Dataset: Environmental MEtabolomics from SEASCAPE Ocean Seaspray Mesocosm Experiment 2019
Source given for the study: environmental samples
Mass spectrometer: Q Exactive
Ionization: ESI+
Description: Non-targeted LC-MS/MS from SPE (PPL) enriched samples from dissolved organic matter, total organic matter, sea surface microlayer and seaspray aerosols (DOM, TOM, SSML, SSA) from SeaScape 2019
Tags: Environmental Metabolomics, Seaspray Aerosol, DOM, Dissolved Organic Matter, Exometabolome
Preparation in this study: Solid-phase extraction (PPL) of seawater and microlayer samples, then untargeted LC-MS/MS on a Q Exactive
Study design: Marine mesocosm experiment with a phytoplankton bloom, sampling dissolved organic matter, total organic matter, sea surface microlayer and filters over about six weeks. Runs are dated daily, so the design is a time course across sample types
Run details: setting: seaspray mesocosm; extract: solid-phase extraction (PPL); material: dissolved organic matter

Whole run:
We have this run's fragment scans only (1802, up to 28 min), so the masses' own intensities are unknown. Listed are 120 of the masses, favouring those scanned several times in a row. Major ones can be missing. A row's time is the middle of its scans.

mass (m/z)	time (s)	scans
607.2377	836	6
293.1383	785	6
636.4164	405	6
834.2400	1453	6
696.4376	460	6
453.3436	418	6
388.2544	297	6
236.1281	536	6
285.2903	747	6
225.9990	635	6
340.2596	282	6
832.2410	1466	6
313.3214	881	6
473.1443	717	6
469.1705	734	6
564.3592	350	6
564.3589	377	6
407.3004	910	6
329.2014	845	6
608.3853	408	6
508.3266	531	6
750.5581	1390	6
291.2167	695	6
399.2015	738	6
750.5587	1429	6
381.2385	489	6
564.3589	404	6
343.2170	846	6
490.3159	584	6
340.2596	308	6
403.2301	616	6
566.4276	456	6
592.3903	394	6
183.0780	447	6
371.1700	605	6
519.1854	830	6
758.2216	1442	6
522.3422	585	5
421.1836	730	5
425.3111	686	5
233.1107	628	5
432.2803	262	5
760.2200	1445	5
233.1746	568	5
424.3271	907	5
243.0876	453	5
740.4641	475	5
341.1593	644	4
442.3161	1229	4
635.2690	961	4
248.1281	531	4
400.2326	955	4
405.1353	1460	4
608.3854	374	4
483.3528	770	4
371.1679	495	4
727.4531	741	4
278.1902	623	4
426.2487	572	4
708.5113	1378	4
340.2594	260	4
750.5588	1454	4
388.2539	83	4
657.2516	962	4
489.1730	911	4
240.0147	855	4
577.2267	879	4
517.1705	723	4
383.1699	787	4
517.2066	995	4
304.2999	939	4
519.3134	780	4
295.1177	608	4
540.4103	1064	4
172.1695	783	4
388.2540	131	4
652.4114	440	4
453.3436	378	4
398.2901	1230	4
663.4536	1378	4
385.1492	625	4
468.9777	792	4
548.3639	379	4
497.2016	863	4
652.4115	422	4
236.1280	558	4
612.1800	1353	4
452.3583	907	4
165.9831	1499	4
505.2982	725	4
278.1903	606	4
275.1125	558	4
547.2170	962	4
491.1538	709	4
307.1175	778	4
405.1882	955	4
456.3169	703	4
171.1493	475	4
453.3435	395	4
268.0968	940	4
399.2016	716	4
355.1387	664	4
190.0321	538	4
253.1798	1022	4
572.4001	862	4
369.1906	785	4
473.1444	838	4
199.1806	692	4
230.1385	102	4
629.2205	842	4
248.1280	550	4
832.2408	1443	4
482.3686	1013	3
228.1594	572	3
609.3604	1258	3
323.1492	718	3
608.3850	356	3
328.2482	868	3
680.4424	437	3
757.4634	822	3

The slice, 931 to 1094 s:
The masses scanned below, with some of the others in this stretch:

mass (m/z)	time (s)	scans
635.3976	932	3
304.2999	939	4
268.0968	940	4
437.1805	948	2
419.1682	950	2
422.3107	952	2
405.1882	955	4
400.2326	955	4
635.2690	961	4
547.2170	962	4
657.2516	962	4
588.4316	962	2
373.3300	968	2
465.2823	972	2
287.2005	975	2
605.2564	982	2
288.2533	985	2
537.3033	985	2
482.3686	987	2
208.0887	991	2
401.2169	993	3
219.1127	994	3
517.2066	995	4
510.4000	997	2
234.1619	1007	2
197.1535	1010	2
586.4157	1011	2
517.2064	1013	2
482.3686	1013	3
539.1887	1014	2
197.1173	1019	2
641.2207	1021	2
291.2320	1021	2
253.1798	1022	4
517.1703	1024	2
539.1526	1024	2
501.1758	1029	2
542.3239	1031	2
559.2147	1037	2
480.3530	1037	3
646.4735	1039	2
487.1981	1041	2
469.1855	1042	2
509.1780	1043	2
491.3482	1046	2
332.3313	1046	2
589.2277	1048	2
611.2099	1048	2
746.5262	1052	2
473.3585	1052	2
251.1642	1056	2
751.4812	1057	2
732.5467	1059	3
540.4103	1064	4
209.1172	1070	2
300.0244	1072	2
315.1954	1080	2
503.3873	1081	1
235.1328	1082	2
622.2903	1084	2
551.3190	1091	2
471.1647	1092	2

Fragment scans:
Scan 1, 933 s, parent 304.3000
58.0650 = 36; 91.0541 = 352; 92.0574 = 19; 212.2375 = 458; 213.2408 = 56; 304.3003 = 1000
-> Fragment formulas: 212.2375 C14H30N+, 91.0541 C7H7+, 58.0650 C3H8N+. Benzododecinium, CCCCCCCCCCCC[N+](C)(C)Cc1ccccc1 or a close isomer (C21H38N, [M]+). (p = 0.94)

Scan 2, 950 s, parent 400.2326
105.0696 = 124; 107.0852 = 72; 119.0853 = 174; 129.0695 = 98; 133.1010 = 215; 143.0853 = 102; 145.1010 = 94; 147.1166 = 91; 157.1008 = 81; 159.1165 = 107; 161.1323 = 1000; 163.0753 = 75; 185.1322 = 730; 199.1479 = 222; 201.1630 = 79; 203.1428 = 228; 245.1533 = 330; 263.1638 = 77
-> Assigned product ions: 185.1322 C14H17+, 161.1323 C12H17+. C20H34NO7+; most likely C20H30O7 as [M+NH4]+. No structure assigned. (p = 0.99)

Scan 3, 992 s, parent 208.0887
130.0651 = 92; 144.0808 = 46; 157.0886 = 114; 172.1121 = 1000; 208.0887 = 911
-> Assigned product ions: 172.1121 C12H14N+, 144.0808 C10H10N+, 130.0651 C9H8N+. C12H15ClN+; most likely C12H14ClN as [M+H]+. No structure assigned. (p = 0.96)

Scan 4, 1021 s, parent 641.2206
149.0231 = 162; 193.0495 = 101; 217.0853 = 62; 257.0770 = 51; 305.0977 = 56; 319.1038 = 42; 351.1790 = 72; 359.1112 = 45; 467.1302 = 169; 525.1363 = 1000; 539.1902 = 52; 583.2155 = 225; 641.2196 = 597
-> C31H38NaO13+; most likely C31H38O13 as [M+Na]+. No structure assigned. (p = 0.95)

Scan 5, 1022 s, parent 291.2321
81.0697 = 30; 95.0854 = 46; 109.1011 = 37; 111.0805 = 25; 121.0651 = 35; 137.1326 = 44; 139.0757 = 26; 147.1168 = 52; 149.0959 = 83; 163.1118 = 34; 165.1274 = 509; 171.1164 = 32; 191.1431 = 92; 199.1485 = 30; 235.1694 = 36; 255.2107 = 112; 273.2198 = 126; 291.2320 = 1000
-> Fragment formulas: 255.2107 C19H27+, 191.1431 C13H19O+, 165.1274 C11H17O+, 149.0959 C10H13O+, 147.1168 C11H15+, 95.0854 C7H11+. Composition C19H31O2+; not identified further. (p = 1.00)

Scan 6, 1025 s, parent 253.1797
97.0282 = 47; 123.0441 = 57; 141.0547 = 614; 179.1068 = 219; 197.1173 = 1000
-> Assigned product ions: 197.1173 C11H17O3+, 141.0547 C7H9O3+. C15H25O3+; most likely C15H24O3 as [M+H]+. No structure assigned. (p = 0.94).
Structure candidates for C15H24O3 [M+H]+, most likely first: 5,7-ditert-butyl-8-oxabicyclo[3.2.1]octane-3,6-dione, CC(C)(C)C1C(=O)C2(C(C)(C)C)CC(=O)CC1O2, p=0.09 | CC(C)(C)CC(=O)C=CC=CC(=O)OC(C)(C)C (in silico), p=0.04 | other, p=0.87

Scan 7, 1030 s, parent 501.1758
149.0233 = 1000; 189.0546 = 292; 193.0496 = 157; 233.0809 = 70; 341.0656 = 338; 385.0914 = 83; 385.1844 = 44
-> Peaks explained: 341.0656 C18H13O7+, 189.0546 C11H9O3+, 149.0233 C8H5O3+. Composition C26H29O10+; not identified further. (p = 0.95)

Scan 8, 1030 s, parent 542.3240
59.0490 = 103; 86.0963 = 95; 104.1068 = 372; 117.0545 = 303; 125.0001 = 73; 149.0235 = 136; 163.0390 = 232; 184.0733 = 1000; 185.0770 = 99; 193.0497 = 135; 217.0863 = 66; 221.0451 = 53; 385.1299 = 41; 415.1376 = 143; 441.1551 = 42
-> Peaks explained: 184.0733 C5H15NO4P+, 117.0545 C5H9O3+, 104.1068 C5H14NO+. LPC 20:5, C28H48NO7P, [M+H]+; lysophosphatidylcholine by its class-specific fragments.

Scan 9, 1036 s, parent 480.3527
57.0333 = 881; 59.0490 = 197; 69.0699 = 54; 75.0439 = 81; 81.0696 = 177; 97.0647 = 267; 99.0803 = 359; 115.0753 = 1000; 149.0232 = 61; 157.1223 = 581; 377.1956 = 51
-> Fragment formulas: 157.1223 C9H17O2+, 115.0753 C6H11O2+, 57.0333 C3H5O+. C24H50NO8+; most likely C24H46O8 as [M+NH4]+. No structure assigned. (p = 0.97)

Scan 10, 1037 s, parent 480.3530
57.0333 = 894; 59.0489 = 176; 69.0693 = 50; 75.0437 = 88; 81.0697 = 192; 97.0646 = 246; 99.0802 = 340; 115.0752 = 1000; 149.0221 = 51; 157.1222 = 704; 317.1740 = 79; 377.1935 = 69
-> Fragments: 115.0752 C6H11O2+, 57.0333 C3H5O+. C24H50NO8+; most likely C24H46O8 as [M+NH4]+. No structure assigned. (p = 0.97)

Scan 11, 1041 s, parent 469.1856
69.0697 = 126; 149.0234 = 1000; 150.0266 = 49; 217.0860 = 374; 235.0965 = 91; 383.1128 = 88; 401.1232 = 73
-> Assigned ions: 235.0965 C13H15O4+, 217.0860 C13H13O3+, 149.0234 C8H5O3+, 69.0697 C5H9+. Tentative composition C26H29O8+. (p = 0.58)

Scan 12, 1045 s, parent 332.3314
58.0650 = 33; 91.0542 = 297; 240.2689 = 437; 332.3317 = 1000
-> Peaks explained: 240.2689 C16H34N+, 91.0542 C7H7+, 58.0650 C3H8N+. Benzyl-dimethyl-tetradecylammonium, CCCCCCCCCCCCCC[N+](C)(C)Cc1ccccc1 or a close isomer (C23H42N, [M]+). (p = 0.95)

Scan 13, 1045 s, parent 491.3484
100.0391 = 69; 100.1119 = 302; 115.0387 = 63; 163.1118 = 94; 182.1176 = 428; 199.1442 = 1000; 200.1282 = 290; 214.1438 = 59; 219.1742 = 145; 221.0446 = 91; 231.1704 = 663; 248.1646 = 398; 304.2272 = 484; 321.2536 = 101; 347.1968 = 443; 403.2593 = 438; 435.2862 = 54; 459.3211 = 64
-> Assigned product ions: 231.1704 C11H23N2O3+, 199.1442 C10H19N2O2+. C28H47N2O5+; most likely C28H46N2O5 as [M+H]+. No structure assigned. (p = 0.99).
Structure candidates for C28H46N2O5 [M+H]+, most likely first: COC(=O)CCC(=O)NCCCCCCNC(=O)CCc1cc(C(C)(C)C)c(O)c(C(C)(C)C)c1 (in silico), p=0.13 | other, p=0.87

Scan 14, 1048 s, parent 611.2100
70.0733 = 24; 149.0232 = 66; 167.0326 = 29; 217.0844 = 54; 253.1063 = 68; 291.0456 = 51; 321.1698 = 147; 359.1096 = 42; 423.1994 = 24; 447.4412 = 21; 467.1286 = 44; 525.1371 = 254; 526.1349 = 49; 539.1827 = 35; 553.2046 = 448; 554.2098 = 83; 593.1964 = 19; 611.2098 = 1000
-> Fragment formulas: 359.1096 C17H20NaO7+, 321.1698 C18H25O5+, 253.1063 C13H17O5+, 149.0232 C8H5O3+. C30H36NaO12+; most likely C30H36O12 as [M+Na]+. No structure assigned. (p = 0.91)

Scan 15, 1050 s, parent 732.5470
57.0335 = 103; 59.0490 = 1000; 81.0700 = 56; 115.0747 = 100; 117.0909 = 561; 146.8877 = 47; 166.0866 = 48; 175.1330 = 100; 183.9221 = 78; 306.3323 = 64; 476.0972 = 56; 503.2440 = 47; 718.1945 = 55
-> Assigned product ions: 117.0909 C6H13O2+, 59.0490 C3H7O+. [M+NH4]+ of C36H74O13: PPG (12), CC(O)COC(C)COC(C)COC(C)COC(C)COC(C)COC(C)COC(C)COC(C)COC(C)COC(C)COC(C)CO. (p = 0.93).
Structure candidates for C36H74O13 [M+NH4]+, most likely first: PPG (12), CC(O)COC(C)COC(C)COC(C)COC(C)COC(C)COC(C)COC(C)COC(C)COC(C)COC(C)COC(C)CO, p=0.93 | other, p=0.07

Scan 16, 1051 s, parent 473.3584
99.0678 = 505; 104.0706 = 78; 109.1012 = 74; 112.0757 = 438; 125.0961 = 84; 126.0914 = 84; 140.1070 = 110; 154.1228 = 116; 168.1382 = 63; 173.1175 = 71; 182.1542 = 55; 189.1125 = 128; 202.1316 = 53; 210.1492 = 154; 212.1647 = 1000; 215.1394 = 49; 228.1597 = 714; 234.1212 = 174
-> Formula candidates: C25H49N2O6+, score 0.79. Under C25H49N2O6+: fragments: 228.1597 C12H22NO3+, 212.1647 C12H22NO2+, 112.0757 C6H10NO+. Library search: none.

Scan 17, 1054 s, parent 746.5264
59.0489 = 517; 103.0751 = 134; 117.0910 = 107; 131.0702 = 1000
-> Assigned ions: 131.0702 C6H11O3+, 103.0751 C5H11O2+, 59.0489 C3H7O+. C36H76NO14+; most likely C36H72O14 as [M+NH4]+. No structure assigned. (p = 0.94).
Structure candidates for C36H72O14 [M+NH4]+, most likely first: CC(O)COC(C)COC(C)COC(C)COC(C)COC(C)COC(C)COC(C)COC(C)COC(C)COC(C)COCCC(=O)O, p=0.16 | other, p=0.84

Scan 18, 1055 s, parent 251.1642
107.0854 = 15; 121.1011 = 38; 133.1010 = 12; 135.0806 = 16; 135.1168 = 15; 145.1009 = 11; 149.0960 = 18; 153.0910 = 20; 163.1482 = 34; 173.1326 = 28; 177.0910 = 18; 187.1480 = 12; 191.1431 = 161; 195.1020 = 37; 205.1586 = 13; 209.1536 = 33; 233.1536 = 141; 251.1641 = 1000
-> Peaks explained: 233.1536 C15H21O2+, 191.1431 C13H19O+. C15H23O3+; most likely C15H22O3 as [M+H]+. No structure assigned. (p = 0.94)

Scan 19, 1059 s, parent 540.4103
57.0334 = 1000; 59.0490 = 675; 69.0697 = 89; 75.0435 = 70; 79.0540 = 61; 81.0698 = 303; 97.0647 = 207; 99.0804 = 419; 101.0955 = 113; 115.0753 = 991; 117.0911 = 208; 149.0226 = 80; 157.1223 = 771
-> Fragments: 157.1223 C9H17O2+, 115.0753 C6H11O2+, 99.0804 C6H11O+, 81.0698 C6H9+, 59.0490 C3H7O+, 57.0334 C3H5O+. C27H58NO9+; most likely C27H54O9 as [M+NH4]+. No structure assigned. (p = 0.90).
Structure candidates for C27H54O9 [M+NH4]+, most likely first: C=CCOCC(C)OCC(C)OCC(C)OCC(C)OCC(C)OCC(C)OCC(C)OCC(C)O (in silico), p=0.19 | C=CCOC(C)COC(C)COC(C)COC(C)COC(C)COC(C)COC(C)COC(C)CO (in silico), p=0.03 | other, p=0.78

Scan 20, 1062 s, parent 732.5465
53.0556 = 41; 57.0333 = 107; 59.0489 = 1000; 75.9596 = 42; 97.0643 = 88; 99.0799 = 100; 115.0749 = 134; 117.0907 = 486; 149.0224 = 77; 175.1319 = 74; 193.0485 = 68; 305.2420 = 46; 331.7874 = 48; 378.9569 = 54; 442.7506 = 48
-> Fragments: 117.0907 C6H13O2+, 115.0749 C6H11O2+, 59.0489 C3H7O+. [M+NH4]+ of C36H74O13: PPG (12), CC(O)COC(C)COC(C)COC(C)COC(C)COC(C)COC(C)COC(C)COC(C)COC(C)COC(C)COC(C)CO. (p = 0.92).
Structure candidates for C36H74O13 [M+NH4]+, most likely first: PPG (12), CC(O)COC(C)COC(C)COC(C)COC(C)COC(C)COC(C)COC(C)COC(C)COC(C)COC(C)COC(C)CO, p=0.92 | other, p=0.08

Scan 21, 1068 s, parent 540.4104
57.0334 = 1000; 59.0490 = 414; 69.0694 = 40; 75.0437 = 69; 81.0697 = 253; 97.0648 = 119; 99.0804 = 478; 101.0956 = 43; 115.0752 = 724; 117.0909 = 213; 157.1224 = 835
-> Assigned product ions: 157.1224 C9H17O2+, 115.0752 C6H11O2+, 99.0804 C6H11O+, 57.0334 C3H5O+. C27H58NO9+; most likely C27H54O9 as [M+NH4]+. No structure assigned. (p = 0.90).
Structure candidates for C27H54O9 [M+NH4]+, most likely first: C=CCOCC(C)OCC(C)OCC(C)OCC(C)OCC(C)OCC(C)OCC(C)OCC(C)O (in silico), p=0.19 | C=CCOC(C)COC(C)COC(C)COC(C)COC(C)COC(C)COC(C)COC(C)CO (in silico), p=0.03 | other, p=0.78

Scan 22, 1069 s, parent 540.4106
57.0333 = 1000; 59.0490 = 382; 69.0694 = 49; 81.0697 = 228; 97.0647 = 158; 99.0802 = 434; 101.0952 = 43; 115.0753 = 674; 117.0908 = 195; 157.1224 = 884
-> Peaks explained: 157.1224 C9H17O2+, 115.0753 C6H11O2+, 99.0802 C6H11O+, 57.0333 C3H5O+. C27H58NO9+; most likely C27H54O9 as [M+NH4]+. No structure assigned. (p = 0.90).
Structure candidates for C27H54O9 [M+NH4]+, most likely first: C=CCOCC(C)OCC(C)OCC(C)OCC(C)OCC(C)OCC(C)OCC(C)OCC(C)O (in silico), p=0.19 | C=CCOC(C)COC(C)COC(C)COC(C)COC(C)COC(C)COC(C)COC(C)CO (in silico), p=0.03 | other, p=0.78

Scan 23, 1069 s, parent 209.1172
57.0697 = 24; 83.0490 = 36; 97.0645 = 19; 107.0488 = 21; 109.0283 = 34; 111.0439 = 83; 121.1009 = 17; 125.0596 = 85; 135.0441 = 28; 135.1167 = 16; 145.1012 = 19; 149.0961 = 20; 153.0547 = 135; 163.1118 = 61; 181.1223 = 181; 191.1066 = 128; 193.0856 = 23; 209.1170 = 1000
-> Fragment formulas: 191.1066 C12H15O2+, 181.1223 C11H17O2+, 153.0547 C8H9O3+. Composition C12H17O3+; not identified further. (p = 1.00)

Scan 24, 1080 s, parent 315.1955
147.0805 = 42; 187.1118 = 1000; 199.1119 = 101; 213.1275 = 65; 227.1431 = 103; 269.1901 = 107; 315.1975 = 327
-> The precursor loses CH2O2 (formic acid (or H2O + CO)) to 269.1901. Neutral formula C20H26O3 ([M+H]+); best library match 1,4a-dimethyl-9-oxo-7-propan-2-yl-3,4,10,10a-tetrahydro-2H-phenanthrene-1-carboxylic acid, SMILES CC(C)c1ccc2c(c1)C(=O)CC1C(C)(C(=O)O)CCCC21C.

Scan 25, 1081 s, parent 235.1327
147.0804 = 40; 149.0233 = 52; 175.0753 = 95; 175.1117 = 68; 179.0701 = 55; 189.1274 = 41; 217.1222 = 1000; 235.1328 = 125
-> Assigned product ions: 217.1222 C14H17O2+, 175.0753 C11H11O2+. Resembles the [M+H-H2O]+ spectrum of delta-CEHC (Cc1cc(O)cc2c1OC(C)(CCC(=O)O)CC2, m/z 233.1172); the precursor differs by +H2. (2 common, 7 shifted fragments) That gives C14H19O3+. Treat the relationship as a lead only.

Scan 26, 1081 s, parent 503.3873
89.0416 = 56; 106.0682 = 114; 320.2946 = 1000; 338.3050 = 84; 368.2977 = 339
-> Formula candidates: C27H55N2O4S+, score 0.56. Under C27H55N2O4S+: assigned product ions: 368.2977 C22H42NOS+, 338.3050 C21H40NO2+, 320.2946 C21H38NO+, 106.0682 C4H12NS+, 89.0416 C4H9S+. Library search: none.

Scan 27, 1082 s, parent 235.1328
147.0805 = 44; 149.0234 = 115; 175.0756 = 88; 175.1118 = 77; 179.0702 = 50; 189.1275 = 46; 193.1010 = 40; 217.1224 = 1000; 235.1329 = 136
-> C14H19O3+; most likely C14H18O3 as [M+H]+. No structure assigned. (p = 0.85)

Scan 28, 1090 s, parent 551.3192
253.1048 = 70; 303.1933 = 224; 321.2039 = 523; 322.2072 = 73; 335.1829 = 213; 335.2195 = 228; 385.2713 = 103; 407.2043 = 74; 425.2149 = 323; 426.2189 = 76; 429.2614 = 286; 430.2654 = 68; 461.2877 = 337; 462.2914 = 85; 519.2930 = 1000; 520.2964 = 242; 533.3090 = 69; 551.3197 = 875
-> C28H48NaO9+; most likely C28H48O9 as [M+Na]+. No structure assigned. (p = 0.97)

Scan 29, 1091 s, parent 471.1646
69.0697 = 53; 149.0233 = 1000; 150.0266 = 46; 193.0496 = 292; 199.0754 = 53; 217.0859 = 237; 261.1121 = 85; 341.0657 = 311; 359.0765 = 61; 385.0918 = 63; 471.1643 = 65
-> Composition C25H27O9+; not identified further. Possibly formed in the source. (p = 0.92)

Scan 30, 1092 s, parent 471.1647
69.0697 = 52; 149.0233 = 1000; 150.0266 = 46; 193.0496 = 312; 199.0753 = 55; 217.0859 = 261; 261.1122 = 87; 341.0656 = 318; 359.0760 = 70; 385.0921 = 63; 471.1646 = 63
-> Composition C25H27O9+; not identified further. Possibly formed in the source. (p = 0.93)

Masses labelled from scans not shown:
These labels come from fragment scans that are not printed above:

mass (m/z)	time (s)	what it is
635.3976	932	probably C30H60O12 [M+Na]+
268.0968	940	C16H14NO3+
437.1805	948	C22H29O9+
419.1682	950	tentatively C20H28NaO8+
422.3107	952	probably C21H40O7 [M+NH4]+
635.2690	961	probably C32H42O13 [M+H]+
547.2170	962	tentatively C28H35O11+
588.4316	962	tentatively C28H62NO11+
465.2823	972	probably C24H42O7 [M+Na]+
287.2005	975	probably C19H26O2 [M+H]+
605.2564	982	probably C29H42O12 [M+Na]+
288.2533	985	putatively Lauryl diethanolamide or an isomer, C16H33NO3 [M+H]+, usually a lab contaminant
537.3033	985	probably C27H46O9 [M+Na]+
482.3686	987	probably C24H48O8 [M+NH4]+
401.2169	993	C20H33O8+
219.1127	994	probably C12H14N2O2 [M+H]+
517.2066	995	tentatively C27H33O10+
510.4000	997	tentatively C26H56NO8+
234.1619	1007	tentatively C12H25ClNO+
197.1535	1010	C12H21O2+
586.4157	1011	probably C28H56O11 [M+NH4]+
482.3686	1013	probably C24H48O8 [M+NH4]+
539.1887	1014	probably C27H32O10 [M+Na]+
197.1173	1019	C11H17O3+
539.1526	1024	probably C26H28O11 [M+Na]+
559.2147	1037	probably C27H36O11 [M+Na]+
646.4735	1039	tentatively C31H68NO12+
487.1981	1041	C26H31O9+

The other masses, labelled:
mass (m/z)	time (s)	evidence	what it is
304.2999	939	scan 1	Benzododecinium or an isomer, C21H38N [M]+, usually a lab contaminant
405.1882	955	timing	probably [M+Na]+ of the molecule that gives 400.2326 (C20H30O7)
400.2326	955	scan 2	probably C20H30O7 [M+NH4]+
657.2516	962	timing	probably [M+Na]+ of the molecule that gives 635.2690 (C32H42O13)
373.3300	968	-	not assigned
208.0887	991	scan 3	probably C12H14ClN [M+H]+
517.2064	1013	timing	probably [M+H]+ of the molecule that gives 539.1887 (C27H32O10)
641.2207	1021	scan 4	probably C31H38O13 [M+Na]+
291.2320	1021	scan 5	C19H31O2+
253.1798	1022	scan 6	probably C15H24O3 [M+H]+
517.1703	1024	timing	probably [M+H]+ of the molecule that gives 539.1526 (C26H28O11)
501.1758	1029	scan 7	C26H29O10+
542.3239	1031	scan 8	LPC 20:5, C28H48NO7P [M+H]+
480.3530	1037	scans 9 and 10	probably C24H46O8 [M+NH4]+
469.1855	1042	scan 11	tentatively C26H29O8+
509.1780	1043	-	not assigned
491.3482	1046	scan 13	probably C28H46N2O5 [M+H]+
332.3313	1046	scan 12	Benzyl-dimethyl-tetradecylammonium or an isomer, C23H42N [M]+, usually a lab contaminant
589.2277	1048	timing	probably [M+H]+ of the molecule that gives 611.2099 (C30H36O12)
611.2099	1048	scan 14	probably C30H36O12 [M+Na]+
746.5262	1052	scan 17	probably C36H72O14 [M+NH4]+
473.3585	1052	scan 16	not assigned
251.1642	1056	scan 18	probably C15H22O3 [M+H]+
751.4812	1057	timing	probably [M+Na]+ of the molecule that gives 746.5262 (C36H72O14)
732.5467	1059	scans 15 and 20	PPG (12), C36H74O13 [M+NH4]+, usually a lab contaminant
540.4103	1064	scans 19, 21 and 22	probably C27H54O9 [M+NH4]+
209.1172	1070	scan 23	C12H17O3+
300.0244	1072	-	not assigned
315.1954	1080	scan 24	putatively 1,4a-dimethyl-9-oxo-7-propan-2-yl-3,4,10,10a-tetrahydro-2H-phenanthrene-1-carboxylic acid, C20H26O3 [M+H]+
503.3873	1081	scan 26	not assigned
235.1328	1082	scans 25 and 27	probably C14H18O3 [M+H]+
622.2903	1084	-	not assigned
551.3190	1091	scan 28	probably C28H48O9 [M+Na]+
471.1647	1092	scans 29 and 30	probably C25H27O9+

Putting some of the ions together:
- At 955 s, 2 masses probably come from one molecule, C20H30O7: 400.2326 [M+NH4]+ and 405.1882 [M+Na]+.
- At 961 s, 2 masses probably come from one molecule, C32H42O13: 635.2690 [M+H]+ and 657.2516 [M+Na]+.
- At 1014 s, 2 masses probably come from one molecule, C27H32O10: 539.1887 [M+Na]+ and 517.2064 [M+H]+.
- At 1024 s, 2 masses probably come from one molecule, C26H28O11: 539.1526 [M+Na]+ and 517.1703 [M+H]+.
- At 1048 s, 2 masses probably come from one molecule, C30H36O12: 611.2099 [M+Na]+ and 589.2277 [M+H]+.
- At 1052 s, 2 masses probably come from one molecule, C36H72O14: 746.5262 [M+NH4]+ and 751.4812 [M+Na]+.